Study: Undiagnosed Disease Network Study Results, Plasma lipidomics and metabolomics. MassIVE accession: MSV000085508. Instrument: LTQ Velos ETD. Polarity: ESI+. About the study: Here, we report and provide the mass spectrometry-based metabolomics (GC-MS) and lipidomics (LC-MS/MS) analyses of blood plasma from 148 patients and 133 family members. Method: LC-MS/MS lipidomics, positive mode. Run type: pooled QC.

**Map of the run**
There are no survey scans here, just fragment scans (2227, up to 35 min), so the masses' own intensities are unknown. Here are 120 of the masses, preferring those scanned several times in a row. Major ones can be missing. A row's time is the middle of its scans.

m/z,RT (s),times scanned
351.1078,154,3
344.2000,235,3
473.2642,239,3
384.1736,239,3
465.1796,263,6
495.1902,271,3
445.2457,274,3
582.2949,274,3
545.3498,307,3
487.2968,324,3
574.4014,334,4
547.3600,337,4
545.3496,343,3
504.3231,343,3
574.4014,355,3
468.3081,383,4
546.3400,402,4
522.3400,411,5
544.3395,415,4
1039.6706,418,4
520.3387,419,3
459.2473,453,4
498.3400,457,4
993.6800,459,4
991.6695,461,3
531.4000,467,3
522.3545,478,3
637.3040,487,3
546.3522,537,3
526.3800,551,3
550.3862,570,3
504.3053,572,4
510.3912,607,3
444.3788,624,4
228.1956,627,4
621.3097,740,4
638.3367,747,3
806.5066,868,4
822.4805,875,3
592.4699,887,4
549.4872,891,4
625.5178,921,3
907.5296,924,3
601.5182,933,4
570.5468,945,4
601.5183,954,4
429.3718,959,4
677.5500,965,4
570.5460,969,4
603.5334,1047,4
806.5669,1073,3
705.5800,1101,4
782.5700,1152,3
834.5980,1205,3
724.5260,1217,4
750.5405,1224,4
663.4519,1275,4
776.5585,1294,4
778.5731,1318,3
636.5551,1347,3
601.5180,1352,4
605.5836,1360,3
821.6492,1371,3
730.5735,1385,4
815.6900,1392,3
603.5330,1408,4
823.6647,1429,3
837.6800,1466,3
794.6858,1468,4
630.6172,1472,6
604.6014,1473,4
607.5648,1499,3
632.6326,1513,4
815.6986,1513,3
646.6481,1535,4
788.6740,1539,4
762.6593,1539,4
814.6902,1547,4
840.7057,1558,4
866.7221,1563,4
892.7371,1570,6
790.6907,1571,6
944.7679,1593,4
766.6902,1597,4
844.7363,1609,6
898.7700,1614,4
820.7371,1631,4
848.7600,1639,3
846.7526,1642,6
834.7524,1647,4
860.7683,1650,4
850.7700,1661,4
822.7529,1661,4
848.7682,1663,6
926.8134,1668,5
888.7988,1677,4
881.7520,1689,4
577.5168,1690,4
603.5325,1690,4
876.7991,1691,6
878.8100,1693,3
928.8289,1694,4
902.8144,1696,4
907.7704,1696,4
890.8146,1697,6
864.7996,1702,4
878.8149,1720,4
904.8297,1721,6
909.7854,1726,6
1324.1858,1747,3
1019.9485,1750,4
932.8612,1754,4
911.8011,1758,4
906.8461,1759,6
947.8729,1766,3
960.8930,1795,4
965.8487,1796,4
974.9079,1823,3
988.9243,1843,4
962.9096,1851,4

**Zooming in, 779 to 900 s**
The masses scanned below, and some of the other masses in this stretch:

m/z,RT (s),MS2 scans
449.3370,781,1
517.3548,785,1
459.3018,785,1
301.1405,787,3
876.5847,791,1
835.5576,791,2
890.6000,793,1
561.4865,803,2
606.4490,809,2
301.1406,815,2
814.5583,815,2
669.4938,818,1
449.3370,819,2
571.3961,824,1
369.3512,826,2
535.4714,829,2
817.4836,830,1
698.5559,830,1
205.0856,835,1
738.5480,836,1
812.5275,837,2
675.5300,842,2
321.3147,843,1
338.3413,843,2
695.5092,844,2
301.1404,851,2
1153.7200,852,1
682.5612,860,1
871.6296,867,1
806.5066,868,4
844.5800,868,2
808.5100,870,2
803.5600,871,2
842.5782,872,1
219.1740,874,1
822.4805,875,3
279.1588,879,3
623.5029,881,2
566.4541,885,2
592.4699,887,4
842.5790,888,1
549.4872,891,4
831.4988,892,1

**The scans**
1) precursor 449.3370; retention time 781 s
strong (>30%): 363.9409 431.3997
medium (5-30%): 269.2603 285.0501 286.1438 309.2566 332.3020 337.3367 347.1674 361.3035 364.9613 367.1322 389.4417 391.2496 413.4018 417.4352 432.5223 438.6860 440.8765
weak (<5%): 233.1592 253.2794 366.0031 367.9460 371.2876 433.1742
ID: Best ion formula, uncertain: C26H45N2O4+. This scan alone may not settle the call. Some main peaks are unassigned, so the spectrum may be mixed.

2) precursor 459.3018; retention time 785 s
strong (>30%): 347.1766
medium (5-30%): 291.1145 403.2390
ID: Best ion formula, uncertain: C28H44O3P+. Likely class: Benzene and substituted derivatives.
Peak assignments: 403.2390 C24H36O3P+ loss of C4H8 | 347.1766 C20H28O3P+ | 291.1145 C16H20O3P+
Structure candidates for C28H43O3P [M+H]+, most likely first: bis(2,4-ditert-butylphenyl) hydrogen phosphite, CC(C)(C)c1ccc(OP(O)Oc2ccc(C(C)(C)C)cc2C(C)(C)C)c(C(C)(C)C)c1 0.45 | something else 0.55

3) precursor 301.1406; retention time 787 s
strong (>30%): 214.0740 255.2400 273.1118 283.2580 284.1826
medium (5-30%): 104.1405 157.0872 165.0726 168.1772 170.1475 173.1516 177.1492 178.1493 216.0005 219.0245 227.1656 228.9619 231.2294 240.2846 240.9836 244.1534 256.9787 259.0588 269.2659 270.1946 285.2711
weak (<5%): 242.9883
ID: The ion is C16H22NaO4+. Another ion of the same compound would help confirm this. Some main peaks are unassigned, so the spectrum may be mixed.

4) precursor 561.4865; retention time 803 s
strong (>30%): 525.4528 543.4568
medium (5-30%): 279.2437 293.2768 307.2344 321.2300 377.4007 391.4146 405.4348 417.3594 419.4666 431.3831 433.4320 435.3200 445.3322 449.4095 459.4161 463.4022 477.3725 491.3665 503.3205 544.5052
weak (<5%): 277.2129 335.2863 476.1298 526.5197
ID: The ion is C36H65O4+. This scan alone may not settle the call. Some main peaks are unassigned, so the spectrum may be mixed.

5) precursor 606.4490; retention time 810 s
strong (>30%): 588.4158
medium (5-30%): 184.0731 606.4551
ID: Ion C32H65NO7P+, likely [M+H]+ of C32H64NO7P; structure open.
Peak assignments: 606.4551 precursor | 184.0731 C5H15NO4P+

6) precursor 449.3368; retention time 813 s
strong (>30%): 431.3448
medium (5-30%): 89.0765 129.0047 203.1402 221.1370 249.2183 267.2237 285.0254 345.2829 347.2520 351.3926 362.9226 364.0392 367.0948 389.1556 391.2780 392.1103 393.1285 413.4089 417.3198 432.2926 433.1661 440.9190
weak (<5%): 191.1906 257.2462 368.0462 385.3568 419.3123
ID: Best ion formula, uncertain: C26H45N2O4+. This scan alone may not settle the call. Some main peaks are unassigned, so the spectrum may be mixed.

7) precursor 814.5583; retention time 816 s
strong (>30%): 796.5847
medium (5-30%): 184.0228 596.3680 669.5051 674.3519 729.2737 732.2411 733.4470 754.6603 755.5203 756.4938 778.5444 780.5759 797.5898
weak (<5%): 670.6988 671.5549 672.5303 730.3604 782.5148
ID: Best ion formula, uncertain: C44H81NO10P+. This scan alone may not settle the call. Some main peaks are unassigned, so the spectrum may be mixed.

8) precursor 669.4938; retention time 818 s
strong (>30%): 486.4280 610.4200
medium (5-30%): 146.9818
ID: A weak lead: SM 30:1;O2, C35H71N2O6P, [M+Na]+.
Peak assignments: 610.4200 C32H62NNaO6P+ loss of C3H9N | 486.4280 C30H57NNaO2+ | 146.9818 C2H5NaO4P+

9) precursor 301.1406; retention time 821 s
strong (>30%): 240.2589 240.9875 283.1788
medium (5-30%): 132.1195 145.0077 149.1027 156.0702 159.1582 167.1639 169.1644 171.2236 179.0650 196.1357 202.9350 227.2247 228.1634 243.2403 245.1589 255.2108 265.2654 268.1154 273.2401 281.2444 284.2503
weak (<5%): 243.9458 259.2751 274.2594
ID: The ion is C16H22NaO4+. Another ion of the same compound would help confirm this. Some main peaks are unassigned, so the spectrum may be mixed.

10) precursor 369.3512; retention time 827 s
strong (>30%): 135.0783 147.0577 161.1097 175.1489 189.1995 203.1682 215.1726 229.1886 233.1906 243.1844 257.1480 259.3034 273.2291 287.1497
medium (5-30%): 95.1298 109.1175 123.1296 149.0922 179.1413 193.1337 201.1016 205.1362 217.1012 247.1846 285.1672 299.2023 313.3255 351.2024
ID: The ion is C27H45+. This scan alone may not settle the call. Some main peaks are unassigned, so the spectrum may be mixed.

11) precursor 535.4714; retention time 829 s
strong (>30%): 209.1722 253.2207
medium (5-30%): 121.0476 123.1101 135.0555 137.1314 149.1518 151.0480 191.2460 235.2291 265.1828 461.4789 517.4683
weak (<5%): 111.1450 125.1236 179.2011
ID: The ion is C34H63O4+. This scan alone may not settle the call. Some main peaks are unassigned, so the spectrum may be mixed.

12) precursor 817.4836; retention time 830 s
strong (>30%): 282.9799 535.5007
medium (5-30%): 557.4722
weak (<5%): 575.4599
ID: Best ion formula, uncertain: C40H75NaO13P+. This scan alone may not settle the call.

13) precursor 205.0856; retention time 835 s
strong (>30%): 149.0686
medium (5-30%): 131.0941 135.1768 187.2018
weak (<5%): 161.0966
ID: Best ion formula, uncertain: C12H13O3+. Some main peaks are unassigned, so the spectrum may be mixed.

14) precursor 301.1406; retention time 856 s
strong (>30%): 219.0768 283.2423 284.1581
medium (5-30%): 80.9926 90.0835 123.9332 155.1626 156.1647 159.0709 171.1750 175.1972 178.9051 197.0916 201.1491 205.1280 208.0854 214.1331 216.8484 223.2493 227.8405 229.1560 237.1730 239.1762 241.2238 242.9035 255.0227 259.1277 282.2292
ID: Best ion formula, uncertain: C16H22NaO4+. This scan alone may not settle the call. Some main peaks are unassigned, so the spectrum may be mixed.

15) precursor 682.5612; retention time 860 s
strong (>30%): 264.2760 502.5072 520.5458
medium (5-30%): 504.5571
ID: The ion is C40H76NO7+. This scan alone may not settle the call.

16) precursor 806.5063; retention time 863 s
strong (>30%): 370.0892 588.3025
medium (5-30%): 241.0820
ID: Ion C48H69N3NaO6+, likely [M+Na]+ of C48H69N3O6; structure open. This scan alone may not settle the call.
Peak assignments: 588.3025 C32H43N3NaO6+ | 241.0820 C10H13N2O5+

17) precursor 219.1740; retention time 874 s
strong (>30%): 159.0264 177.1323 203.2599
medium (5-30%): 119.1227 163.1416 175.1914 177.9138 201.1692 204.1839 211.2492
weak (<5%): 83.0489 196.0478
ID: Best ion formula, uncertain: C15H23O+. This scan alone may not settle the call. Some main peaks are unassigned, so the spectrum may be mixed.

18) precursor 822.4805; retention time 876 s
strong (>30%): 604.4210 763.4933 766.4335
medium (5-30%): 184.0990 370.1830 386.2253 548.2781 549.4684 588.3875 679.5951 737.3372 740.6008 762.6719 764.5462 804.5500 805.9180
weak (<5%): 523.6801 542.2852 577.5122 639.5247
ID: Best ion formula, uncertain: C48H69KN3O6+. Another ion of the same compound would help confirm this.

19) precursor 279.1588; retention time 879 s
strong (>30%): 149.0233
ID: Ion C16H23O4+, likely [M+H]+ of C16H22O4; structure open.
Peak assignments: 149.0233 C8H5O3+
Structure candidates for C16H22O4 [M+H]+, most likely first: Dibutyl phthalate, CCCCOC(=O)c1ccccc1C(=O)OCCCC 0.29 | Diisobutyl phthalate, CC(C)COC(=O)c1ccccc1C(=O)OCC(C)C 0.07 | Octyl hydrogen phthalate, CCCCCCCCOC(=O)c1ccccc1C(=O)O 0.05 | MEHP, CCCCC(CC)COC(=O)c1ccccc1C(=O)O 0.05 | something else 0.54

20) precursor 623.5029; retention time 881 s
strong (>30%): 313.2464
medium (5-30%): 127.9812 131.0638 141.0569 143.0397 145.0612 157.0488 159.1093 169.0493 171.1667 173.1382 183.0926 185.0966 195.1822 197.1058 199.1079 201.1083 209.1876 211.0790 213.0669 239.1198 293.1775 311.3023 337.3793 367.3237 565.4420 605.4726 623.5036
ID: The ion is C41H67O4+. This scan alone may not settle the call. Some main peaks are unassigned, so the spectrum may be mixed.

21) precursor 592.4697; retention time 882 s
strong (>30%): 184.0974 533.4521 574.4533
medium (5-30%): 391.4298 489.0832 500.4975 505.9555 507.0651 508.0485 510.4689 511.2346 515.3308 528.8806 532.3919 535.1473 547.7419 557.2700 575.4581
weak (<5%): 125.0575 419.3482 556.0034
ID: The ion is C32H67NO6P+. This scan alone may not settle the call.

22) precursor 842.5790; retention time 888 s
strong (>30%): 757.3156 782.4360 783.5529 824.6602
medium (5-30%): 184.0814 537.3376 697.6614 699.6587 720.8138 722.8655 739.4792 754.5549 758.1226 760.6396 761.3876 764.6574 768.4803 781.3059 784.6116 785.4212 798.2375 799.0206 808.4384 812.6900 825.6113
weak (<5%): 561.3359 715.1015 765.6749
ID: Best ion formula, uncertain: C50H76N5O6+. Another ion of the same compound would help confirm this.

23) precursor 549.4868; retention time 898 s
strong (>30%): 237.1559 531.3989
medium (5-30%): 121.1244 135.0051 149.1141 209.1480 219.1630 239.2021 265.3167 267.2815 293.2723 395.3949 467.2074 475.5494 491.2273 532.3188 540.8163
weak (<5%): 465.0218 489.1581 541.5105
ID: The ion is C35H65O4+. This scan alone may not settle the call. Some main peaks are unassigned, so the spectrum may be mixed.

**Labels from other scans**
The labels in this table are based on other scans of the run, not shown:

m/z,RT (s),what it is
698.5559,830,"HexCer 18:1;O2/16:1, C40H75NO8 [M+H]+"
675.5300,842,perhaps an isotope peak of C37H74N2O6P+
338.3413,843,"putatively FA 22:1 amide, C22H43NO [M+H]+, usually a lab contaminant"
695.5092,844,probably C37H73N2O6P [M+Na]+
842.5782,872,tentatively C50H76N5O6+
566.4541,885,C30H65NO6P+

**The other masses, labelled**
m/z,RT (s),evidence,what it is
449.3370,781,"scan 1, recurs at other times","tentatively C26H45N2O4+ (the spectrum may be mixed) (perhaps background, or a peak's tail)"
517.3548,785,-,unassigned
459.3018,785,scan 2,tentatively C28H44O3P+
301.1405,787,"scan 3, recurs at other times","probably C16H22NaO4+ (the spectrum may be mixed) (perhaps background, or a peak's tail)"
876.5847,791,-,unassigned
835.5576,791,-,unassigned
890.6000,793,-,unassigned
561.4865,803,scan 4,probably C36H65O4+ (the spectrum may be mixed)
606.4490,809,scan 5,probably C32H64NO7P [M+H]+
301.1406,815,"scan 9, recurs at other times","probably C16H22NaO4+ (the spectrum may be mixed) (perhaps background, or a peak's tail)"
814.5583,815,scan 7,tentatively C44H81NO10P+ (the spectrum may be mixed)
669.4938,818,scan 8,"tentatively SM 30:1;O2, C35H71N2O6P [M+Na]+"
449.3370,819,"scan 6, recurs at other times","tentatively C26H45N2O4+ (the spectrum may be mixed) (perhaps background, or a peak's tail)"
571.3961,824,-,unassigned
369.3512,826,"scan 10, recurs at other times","probably C27H45+ (the spectrum may be mixed) (perhaps background, or a peak's tail)"
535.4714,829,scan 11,probably C34H63O4+ (the spectrum may be mixed)
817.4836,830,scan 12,tentatively C40H75NaO13P+
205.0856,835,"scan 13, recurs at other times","tentatively C12H13O3+ (the spectrum may be mixed) (perhaps background, or a peak's tail)"
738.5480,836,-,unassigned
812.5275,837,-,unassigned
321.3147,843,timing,"probably [M+H-NH3]+ of the molecule that gives 338.3413 (putatively FA 22:1 amide), usually a lab contaminant"
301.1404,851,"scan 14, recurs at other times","tentatively C16H22NaO4+ (the spectrum may be mixed) (perhaps background, or a peak's tail)"
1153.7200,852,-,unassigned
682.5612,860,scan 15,probably C40H76NO7+
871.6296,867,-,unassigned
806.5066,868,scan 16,probably C48H69N3O6 [M+Na]+
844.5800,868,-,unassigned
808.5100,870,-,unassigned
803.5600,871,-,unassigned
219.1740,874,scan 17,tentatively C15H23O+ (the spectrum may be mixed)
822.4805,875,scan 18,tentatively C48H69KN3O6+
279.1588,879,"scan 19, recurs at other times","probably C16H22O4 [M+H]+ (perhaps background, or a peak's tail)"
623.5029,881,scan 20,probably C41H67O4+ (the spectrum may be mixed)
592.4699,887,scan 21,probably C32H67NO6P+
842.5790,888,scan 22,tentatively C50H76N5O6+
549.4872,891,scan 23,probably C35H65O4+ (the spectrum may be mixed)
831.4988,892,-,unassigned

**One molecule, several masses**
- At 843 s, 2 masses probably come from one molecule, putatively FA 22:1 amide (C22H43NO), usually a lab contaminant: 338.3413 [M+H]+ and 321.3147 [M+H-NH3]+.